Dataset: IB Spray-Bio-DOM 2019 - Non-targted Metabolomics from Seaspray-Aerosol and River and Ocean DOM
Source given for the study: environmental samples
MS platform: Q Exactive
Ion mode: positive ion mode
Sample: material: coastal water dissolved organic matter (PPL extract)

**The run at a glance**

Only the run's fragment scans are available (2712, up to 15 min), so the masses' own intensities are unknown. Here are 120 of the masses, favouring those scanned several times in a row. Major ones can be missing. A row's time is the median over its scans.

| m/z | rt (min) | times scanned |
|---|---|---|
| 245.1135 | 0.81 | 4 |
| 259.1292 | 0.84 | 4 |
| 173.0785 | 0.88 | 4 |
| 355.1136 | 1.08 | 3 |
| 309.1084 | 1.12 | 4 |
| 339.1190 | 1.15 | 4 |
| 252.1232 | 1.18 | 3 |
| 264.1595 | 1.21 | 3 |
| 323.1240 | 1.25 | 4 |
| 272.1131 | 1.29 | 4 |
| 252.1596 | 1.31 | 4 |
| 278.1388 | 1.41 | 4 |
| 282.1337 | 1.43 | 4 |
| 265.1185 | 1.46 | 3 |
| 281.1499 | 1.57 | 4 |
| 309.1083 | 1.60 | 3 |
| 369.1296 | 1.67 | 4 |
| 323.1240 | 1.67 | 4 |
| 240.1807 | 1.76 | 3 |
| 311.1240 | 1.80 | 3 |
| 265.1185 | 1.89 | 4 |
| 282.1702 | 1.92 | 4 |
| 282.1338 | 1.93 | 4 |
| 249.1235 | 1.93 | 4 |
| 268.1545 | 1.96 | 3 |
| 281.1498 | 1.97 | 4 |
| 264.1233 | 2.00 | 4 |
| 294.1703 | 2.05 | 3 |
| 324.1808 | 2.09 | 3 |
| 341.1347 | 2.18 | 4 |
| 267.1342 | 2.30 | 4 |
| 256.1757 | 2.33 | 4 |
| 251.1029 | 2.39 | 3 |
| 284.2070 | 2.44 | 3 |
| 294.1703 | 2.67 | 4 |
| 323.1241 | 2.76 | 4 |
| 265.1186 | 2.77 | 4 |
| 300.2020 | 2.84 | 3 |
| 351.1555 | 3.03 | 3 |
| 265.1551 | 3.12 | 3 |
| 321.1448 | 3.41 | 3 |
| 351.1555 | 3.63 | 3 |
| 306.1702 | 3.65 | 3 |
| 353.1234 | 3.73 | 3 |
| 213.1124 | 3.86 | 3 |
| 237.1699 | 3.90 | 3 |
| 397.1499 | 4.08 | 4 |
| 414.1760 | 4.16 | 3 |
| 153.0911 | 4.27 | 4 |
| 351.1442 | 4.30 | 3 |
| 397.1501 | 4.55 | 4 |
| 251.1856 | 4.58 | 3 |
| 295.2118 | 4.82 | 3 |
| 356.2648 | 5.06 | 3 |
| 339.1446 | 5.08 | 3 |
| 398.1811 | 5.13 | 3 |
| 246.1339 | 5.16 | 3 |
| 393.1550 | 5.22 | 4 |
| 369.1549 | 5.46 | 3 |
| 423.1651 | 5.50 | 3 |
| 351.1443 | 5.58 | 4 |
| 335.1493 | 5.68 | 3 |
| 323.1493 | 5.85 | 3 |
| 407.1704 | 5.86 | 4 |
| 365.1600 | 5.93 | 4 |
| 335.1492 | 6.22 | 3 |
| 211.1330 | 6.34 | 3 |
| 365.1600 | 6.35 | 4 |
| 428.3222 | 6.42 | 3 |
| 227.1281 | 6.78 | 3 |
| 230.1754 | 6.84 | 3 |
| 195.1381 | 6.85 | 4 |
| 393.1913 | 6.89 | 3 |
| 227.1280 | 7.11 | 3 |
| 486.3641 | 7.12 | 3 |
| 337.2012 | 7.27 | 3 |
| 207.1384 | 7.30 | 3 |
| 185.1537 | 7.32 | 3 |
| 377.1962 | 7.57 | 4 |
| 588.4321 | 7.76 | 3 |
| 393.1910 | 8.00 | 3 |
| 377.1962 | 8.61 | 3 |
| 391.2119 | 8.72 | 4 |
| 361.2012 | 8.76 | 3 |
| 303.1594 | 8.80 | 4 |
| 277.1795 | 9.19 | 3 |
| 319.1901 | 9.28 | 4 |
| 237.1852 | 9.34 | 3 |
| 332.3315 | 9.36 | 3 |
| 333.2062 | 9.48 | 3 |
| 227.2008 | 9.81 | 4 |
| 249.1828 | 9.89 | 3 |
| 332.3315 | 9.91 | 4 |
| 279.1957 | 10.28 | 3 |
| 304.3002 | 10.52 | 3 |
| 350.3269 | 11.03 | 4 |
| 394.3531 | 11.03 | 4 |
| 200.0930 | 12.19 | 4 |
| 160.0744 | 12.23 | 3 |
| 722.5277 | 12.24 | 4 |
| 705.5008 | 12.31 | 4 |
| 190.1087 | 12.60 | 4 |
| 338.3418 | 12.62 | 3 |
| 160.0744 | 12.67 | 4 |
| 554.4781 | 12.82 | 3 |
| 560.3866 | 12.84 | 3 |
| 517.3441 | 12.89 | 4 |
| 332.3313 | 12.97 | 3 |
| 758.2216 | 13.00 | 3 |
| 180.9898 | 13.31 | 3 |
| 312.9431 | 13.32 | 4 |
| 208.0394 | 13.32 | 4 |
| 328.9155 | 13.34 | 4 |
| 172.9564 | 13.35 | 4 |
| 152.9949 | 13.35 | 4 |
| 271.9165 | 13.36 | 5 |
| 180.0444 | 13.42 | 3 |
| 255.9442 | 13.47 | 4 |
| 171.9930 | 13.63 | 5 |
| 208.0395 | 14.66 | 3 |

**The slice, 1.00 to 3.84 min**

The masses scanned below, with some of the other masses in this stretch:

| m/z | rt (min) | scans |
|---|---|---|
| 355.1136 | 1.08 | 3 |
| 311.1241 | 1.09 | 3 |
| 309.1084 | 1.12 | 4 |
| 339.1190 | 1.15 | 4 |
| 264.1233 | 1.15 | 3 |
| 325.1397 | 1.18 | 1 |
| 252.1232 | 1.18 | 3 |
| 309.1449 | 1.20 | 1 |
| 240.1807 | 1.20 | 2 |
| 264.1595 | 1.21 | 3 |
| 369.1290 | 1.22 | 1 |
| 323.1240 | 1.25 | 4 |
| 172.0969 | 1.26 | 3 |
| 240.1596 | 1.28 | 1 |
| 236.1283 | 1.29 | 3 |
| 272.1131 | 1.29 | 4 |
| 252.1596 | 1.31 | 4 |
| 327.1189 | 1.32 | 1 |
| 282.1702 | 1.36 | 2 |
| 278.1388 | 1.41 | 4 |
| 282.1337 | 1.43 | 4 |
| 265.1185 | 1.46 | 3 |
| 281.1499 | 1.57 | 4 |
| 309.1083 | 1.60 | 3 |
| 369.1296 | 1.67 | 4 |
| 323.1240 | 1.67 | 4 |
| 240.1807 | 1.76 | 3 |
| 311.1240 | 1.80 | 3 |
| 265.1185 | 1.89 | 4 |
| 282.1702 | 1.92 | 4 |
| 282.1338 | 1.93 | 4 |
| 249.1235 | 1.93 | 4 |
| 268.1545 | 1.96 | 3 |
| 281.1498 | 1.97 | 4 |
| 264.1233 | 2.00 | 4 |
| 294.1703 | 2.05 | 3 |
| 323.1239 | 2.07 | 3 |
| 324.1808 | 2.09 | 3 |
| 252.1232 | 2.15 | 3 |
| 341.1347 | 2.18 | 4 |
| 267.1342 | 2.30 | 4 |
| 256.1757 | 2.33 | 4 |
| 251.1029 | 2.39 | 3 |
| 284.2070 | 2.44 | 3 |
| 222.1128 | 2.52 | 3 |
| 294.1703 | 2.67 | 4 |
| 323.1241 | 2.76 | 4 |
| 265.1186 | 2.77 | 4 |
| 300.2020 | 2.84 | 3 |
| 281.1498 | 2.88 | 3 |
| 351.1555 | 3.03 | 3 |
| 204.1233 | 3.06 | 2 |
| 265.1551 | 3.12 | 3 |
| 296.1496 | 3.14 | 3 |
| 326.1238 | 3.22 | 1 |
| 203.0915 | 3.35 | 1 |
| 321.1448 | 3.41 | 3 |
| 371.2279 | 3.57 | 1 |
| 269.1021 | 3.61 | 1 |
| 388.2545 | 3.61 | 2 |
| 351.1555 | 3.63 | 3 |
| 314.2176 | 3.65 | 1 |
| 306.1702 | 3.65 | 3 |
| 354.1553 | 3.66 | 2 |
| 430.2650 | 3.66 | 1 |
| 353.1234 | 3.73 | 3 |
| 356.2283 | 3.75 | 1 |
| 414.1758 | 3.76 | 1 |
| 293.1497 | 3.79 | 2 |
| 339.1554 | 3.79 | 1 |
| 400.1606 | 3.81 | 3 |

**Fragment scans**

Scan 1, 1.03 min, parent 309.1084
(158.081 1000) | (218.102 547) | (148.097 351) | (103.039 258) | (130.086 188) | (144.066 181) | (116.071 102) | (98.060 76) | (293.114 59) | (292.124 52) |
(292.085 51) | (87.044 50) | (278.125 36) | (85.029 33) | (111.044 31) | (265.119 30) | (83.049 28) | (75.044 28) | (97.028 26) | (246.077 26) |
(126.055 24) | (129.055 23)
Fragments: 158.081 C7H12NO3+, 103.039 C4H7O3+. Best ion formula, uncertain: C14H17N2O6+.

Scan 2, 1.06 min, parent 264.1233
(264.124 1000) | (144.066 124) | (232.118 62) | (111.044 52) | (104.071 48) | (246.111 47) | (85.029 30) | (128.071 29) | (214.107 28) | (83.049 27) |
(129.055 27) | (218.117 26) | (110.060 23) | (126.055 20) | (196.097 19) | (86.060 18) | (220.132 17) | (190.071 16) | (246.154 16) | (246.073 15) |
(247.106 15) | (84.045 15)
Assigned ions: 144.066 C6H10NO3+, 111.044 C6H7O2+, 104.071 C4H10NO2+. Composition C14H18NO4+; not identified further.

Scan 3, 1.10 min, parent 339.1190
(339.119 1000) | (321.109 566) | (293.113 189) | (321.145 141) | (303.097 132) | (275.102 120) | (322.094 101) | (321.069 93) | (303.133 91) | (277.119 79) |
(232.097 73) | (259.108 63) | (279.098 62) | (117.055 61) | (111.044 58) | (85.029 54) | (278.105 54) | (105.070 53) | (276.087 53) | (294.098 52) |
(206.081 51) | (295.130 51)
Assigned ions: 321.109 C15H17N2O6+, 293.113 C14H17N2O5+, 277.119 C14H17N2O4+, 232.097 C13H14NO3+. Ion C15H19N2O7+, likely [M+H]+ of C15H18N2O7; structure open.

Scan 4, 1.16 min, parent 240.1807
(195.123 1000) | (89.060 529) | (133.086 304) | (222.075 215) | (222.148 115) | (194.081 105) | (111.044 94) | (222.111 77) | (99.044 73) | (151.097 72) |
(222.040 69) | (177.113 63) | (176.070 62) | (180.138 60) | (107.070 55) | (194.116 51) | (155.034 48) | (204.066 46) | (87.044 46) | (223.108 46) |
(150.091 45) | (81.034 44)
Neutral losses: C2H7N to 195.123. Peaks explained: 195.123 C8H19O5+, 89.060 C4H9O2+. Ion C10H26NO5+, likely [M+NH4]+ of C10H22O5; structure open.

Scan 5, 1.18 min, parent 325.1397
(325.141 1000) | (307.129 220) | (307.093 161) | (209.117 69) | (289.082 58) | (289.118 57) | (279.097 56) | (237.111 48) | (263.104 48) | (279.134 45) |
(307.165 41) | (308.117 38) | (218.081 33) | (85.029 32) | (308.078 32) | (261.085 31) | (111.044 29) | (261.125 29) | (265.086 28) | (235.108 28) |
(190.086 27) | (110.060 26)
Neutral losses: H2O to 307.129, 2 H2O to 289.118, CH2O2 to 279.134, C2H6O to 279.097. Fragments: 307.129 C15H19N2O5+, 279.134 C14H19N2O4+, 279.097 C13H15N2O5+, 263.104 C13H15N2O4+, 218.081 C12H12NO3+, 209.117 C12H17O3+. Ion C15H21N2O6+, likely [M+H]+ of C15H20N2O6; structure open.

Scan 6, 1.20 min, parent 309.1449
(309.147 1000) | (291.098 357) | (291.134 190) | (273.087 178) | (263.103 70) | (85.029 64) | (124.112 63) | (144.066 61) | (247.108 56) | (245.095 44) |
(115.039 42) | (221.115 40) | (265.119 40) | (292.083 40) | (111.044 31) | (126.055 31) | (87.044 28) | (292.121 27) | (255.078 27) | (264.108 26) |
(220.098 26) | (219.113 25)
Neutral losses: H2O to 291.134, C2H6O to 263.103. Composition C15H21N2O5+; not identified further. Possibly formed in the source.

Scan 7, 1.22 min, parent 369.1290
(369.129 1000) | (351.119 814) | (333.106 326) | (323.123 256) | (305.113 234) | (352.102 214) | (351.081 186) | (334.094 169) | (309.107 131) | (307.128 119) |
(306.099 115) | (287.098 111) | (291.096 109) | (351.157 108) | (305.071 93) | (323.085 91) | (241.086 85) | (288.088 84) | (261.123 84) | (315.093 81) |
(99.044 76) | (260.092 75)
Neutral losses: NH3 to 352.102, H2O to 351.119, CH2O2 to 323.123, CH2O2 + H2O to 305.113. Best ion formula, uncertain: C16H21N2O8+. This scan alone may not settle the call.

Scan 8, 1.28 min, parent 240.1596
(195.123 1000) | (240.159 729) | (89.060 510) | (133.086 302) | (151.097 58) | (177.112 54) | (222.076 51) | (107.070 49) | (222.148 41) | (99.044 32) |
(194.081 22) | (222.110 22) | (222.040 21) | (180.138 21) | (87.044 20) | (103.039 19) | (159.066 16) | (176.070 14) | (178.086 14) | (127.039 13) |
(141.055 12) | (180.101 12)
Best ion formula, uncertain: C13H22NO3+. This scan alone may not settle the call.

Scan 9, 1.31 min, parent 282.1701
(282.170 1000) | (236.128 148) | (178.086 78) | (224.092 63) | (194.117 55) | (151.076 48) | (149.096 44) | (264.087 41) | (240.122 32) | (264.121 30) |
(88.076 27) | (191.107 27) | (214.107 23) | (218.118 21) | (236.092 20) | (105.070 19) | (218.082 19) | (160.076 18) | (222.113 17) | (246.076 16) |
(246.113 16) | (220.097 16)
Neutral losses: C3H6 to 240.122, C2H6O to 236.128, C5H8 to 214.107, C3H9NO2 to 191.107. Fragment formulas: 236.128 C13H18NO3+, 178.086 C10H12NO2+. Ion C15H24NO4+, likely [M+H]+ of C15H23NO4; structure open.

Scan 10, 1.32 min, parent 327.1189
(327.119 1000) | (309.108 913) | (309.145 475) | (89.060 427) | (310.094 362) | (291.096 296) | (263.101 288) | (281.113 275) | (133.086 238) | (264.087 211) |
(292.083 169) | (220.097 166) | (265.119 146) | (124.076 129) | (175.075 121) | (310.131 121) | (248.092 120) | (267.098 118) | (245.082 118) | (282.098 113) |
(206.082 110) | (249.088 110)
Neutral losses: H2O to 309.108, H2O + NH3 to 292.083, CH2O2 to 281.113, C2H4O2 to 267.098. Assigned product ions: 309.108 C14H17N2O6+, 281.113 C13H17N2O5+, 133.086 C6H13O3+, 89.060 C4H9O2+. Ion C14H19N2O7+, likely [M+H]+ of C14H18N2O7; structure open.

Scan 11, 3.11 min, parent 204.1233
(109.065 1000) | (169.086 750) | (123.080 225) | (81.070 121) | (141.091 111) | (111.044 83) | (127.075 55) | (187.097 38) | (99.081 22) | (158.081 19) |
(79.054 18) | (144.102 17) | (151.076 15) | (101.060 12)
Assigned product ions: 169.086 C9H13O3+, 123.080 C8H11O+, 109.065 C7H9O+, 81.070 C6H9+. Composition C9H18NO4+; not identified further. Class: Lactones.

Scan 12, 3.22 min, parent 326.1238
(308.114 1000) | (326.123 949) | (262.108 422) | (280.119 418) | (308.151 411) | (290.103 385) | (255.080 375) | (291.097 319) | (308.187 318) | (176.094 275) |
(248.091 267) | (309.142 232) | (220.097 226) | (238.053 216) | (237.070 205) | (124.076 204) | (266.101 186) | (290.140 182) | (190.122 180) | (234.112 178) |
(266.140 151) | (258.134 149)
Fragment formulas: 308.114 C15H18NO6+, 262.108 C14H16NO4+. Ion C15H20NO7+, likely [M+H]+ of C15H19NO7; structure open.

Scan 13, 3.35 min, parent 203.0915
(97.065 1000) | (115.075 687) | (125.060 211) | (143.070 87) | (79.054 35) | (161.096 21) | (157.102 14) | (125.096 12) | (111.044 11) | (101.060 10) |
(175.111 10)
Composition C9H15O5+; not identified further.

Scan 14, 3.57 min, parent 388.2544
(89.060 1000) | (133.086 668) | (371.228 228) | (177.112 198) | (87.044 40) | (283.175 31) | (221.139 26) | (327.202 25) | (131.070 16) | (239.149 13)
Neutral losses: NH3 to 371.228. Assigned ions: 371.228 C16H35O9+, 177.112 C8H17O4+, 133.086 C6H13O3+, 89.060 C4H9O2+. Tentatively Octaethylene glycol, OCCOCCOCCOCCOCCOCCOCCOCCO (C16H34O9, [M+NH4]+). Class: Organooxygen compounds.
Chance of each structure for C16H34O9 [M+NH4]+: 0.60 Octaethylene glycol, OCCOCCOCCOCCOCCOCCOCCOCCO; 0.40 none of these

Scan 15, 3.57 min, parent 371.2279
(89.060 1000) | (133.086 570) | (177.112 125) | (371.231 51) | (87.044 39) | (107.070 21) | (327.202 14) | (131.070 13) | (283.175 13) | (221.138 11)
Comes out with scan 14, and the two masses fit one molecule, C16H34O9, as [M+NH4]+ there and [M+H]+ here. That would make the ion C16H35O9+.

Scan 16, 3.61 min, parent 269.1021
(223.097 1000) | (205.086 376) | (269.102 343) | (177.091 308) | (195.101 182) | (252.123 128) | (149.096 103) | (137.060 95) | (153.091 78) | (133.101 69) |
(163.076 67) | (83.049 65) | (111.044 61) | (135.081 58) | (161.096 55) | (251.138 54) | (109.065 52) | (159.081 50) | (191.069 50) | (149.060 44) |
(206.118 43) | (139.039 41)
Fragment formulas: 223.097 C12H15O4+, 205.086 C12H13O3+, 195.101 C11H15O3+, 177.091 C11H13O2+. Ion C13H17O6+, likely [M+H]+ of C13H16O6; structure open.

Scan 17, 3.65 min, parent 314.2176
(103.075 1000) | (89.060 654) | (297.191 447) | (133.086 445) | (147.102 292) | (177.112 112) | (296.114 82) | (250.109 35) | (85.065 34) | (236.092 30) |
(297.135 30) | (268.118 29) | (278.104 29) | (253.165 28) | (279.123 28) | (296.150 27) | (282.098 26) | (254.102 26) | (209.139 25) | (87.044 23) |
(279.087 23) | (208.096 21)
Assigned product ions: 103.075 C5H11O2+, 89.060 C4H9O2+. Ion C13H32NO7+, likely [M+NH4]+ of C13H28O7; structure open.
Chance of each structure for C13H28O7 [M+NH4]+: 0.46 hexaethylene glycol monomethyl ether, COCCOCCOCCOCCOCCOCCO; 0.54 none of these

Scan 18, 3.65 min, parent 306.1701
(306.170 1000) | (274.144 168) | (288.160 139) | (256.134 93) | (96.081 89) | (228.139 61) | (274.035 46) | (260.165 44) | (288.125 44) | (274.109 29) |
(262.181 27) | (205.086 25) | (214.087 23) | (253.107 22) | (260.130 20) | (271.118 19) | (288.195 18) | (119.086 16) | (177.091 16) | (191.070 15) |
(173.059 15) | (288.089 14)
Fragment formulas: 288.160 C17H22NO3+, 274.144 C16H20NO3+. Ion C17H24NO4+, likely [M+H]+ of C17H23NO4; structure open.

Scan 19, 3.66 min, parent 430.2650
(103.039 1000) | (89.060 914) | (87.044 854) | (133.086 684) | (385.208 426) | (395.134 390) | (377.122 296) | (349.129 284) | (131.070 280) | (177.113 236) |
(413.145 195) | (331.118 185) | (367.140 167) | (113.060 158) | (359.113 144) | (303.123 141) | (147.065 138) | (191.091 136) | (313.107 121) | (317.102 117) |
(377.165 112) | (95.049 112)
Fragment formulas: 103.039 C4H7O3+, 89.060 C4H9O2+, 87.044 C4H7O2+. Ion C18H40NO10+, likely [M+NH4]+ of C18H36O10; structure open.

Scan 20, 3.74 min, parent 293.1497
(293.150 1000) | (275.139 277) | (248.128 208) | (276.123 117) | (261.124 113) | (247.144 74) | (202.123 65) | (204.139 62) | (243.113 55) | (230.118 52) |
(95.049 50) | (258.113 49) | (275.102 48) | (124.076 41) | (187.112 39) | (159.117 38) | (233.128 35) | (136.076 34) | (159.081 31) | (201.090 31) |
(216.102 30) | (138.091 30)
Peaks explained: 276.123 C15H18NO4+, 275.139 C15H19N2O3+, 261.124 C14H17N2O3+, 248.128 C14H18NO3+, 247.144 C14H19N2O2+, 202.123 C13H16NO+. Composition C15H21N2O4+; not identified further.

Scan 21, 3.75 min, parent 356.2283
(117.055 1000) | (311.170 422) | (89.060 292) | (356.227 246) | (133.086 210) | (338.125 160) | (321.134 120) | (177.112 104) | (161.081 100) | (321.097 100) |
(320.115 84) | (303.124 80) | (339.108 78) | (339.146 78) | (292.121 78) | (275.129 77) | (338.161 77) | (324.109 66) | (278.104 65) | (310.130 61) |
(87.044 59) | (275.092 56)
Assigned product ions: 311.170 C13H27O8+, 117.055 C5H9O3+, 89.060 C4H9O2+. Ion C15H34NO8+, likely [M+NH4]+ of C15H30O8; structure open.

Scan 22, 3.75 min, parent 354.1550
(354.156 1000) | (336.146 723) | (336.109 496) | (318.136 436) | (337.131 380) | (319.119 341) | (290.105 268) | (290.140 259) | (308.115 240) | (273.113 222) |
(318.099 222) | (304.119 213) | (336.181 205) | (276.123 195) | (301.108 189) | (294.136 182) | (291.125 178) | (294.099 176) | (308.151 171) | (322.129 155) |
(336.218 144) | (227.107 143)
Neutral losses: CH4O to 322.129, H2O + NH3 to 319.119, CH2O2 to 308.151. Best ion formula, uncertain: C17H24NO7+. This scan alone may not settle the call.

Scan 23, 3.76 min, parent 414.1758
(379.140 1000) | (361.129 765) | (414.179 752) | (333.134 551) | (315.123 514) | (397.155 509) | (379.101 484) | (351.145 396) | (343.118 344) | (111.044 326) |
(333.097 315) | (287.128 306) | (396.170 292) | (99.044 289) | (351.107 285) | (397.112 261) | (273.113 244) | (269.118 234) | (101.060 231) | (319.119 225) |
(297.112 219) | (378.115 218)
Fragment formulas: 379.140 C19H23O8+, 361.129 C19H21O7+, 333.134 C18H21O6+. Composition C19H28NO9+; not identified further.

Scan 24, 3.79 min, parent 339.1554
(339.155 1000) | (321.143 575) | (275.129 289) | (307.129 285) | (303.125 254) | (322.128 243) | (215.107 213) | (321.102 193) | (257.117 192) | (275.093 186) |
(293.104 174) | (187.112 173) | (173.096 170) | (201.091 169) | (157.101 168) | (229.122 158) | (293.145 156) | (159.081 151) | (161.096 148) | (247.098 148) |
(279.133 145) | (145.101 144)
Neutral losses: NH3 to 322.128, CH4O to 307.129. Assigned product ions: 322.128 C16H20NO6+, 307.129 C15H19N2O5+. Best ion formula, uncertain: C16H23N2O6+.

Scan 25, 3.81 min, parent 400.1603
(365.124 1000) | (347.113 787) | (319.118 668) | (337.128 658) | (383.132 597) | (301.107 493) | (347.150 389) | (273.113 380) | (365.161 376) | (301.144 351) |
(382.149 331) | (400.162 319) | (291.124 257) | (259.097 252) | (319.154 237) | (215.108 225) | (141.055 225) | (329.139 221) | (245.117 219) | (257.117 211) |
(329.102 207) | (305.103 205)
Fragment formulas: 365.124 C18H21O8+, 347.113 C18H19O7+, 319.118 C17H19O6+. Ion C18H26NO9+, likely [M+NH4]+ of C18H22O9; structure open.

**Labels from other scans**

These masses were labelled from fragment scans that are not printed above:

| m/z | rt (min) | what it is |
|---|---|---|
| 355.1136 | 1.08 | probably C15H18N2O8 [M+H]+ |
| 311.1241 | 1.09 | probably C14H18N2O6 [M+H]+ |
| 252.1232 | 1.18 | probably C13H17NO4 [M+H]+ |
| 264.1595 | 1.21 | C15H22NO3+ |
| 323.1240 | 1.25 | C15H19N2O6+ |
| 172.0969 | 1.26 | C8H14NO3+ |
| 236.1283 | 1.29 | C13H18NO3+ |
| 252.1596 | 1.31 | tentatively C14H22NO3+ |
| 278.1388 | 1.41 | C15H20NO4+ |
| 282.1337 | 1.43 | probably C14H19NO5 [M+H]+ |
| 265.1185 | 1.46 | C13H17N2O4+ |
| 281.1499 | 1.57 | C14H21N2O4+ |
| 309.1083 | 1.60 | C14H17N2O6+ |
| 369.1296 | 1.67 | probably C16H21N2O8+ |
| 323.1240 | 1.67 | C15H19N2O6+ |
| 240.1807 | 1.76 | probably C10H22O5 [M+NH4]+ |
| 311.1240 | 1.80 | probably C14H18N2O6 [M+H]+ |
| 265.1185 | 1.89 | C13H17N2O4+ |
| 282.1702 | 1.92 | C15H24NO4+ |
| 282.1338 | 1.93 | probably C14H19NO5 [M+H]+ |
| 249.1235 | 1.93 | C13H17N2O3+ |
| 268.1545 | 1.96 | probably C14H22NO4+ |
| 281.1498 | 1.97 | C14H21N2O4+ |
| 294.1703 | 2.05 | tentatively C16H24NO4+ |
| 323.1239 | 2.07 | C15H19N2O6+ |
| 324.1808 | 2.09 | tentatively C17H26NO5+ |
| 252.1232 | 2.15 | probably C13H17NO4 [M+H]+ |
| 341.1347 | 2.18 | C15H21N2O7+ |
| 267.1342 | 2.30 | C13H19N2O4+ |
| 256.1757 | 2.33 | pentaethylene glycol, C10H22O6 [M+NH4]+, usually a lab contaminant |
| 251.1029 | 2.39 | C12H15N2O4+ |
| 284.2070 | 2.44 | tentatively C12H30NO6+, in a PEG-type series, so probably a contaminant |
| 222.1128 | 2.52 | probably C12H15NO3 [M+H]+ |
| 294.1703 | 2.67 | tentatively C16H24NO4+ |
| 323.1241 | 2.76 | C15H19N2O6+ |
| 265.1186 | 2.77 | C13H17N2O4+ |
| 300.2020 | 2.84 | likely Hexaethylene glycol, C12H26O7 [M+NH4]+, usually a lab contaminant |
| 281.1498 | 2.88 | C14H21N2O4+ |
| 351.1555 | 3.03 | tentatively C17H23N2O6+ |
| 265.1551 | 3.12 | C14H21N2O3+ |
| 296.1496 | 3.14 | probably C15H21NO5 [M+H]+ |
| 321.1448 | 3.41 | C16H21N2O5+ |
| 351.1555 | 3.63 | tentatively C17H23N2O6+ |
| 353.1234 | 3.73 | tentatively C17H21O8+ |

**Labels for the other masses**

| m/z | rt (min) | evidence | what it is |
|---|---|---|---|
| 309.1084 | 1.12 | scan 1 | tentatively C14H17N2O6+ |
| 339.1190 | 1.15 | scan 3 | probably C15H18N2O7 [M+H]+ |
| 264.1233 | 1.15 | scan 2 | C14H18NO4+ |
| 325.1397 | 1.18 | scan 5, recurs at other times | probably C15H20N2O6 [M+H]+ (perhaps background, or a peak's tail) |
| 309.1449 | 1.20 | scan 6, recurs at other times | probably C15H21N2O5+ (perhaps background, or a peak's tail) |
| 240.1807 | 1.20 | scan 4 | probably C10H22O5 [M+NH4]+ |
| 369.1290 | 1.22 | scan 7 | tentatively C16H21N2O8+ |
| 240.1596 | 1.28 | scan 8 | tentatively C13H22NO3+ |
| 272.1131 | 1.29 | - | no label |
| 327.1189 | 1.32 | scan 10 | probably C14H18N2O7 [M+H]+ |
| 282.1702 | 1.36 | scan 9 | probably C15H23NO4 [M+H]+ |
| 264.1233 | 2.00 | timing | probably [M+H-H2O]+ of the molecule that gives 282.1338 (C14H19NO5) |
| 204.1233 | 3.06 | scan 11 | C9H18NO4+ |
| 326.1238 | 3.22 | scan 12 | probably C15H19NO7 [M+H]+ |
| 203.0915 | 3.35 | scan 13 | C9H15O5+ |
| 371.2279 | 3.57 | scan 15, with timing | probably [M+H]+ of the molecule that gives 388.2545 (tentatively Octaethylene glycol), usually a lab contaminant |
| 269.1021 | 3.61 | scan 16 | probably C13H16O6 [M+H]+ |
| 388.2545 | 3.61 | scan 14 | tentatively Octaethylene glycol, C16H34O9 [M+NH4]+, usually a lab contaminant |
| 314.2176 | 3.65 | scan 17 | probably C13H28O7 [M+NH4]+ |
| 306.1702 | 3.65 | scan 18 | probably C17H23NO4 [M+H]+ |
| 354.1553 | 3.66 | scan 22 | tentatively C17H24NO7+ |
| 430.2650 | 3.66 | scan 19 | probably C18H36O10 [M+NH4]+ |
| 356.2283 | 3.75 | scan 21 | probably C15H30O8 [M+NH4]+, in a PEG-type series, so probably a contaminant |
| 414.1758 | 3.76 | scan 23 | C19H28NO9+ |
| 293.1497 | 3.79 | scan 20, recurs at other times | C15H21N2O4+ (perhaps background, or a peak's tail) |
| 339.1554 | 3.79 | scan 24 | tentatively C16H23N2O6+ |
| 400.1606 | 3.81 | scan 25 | probably C18H22O9 [M+NH4]+ |

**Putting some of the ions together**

- At 1.93 min, 2 masses probably come from one molecule, C14H19NO5: 282.1338 [M+H]+ and 264.1233 [M+H-H2O]+.
- At 3.61 min, 2 masses probably come from one molecule, tentatively Octaethylene glycol (C16H34O9), usually a lab contaminant: 388.2545 [M+NH4]+ and 371.2279 [M+H]+.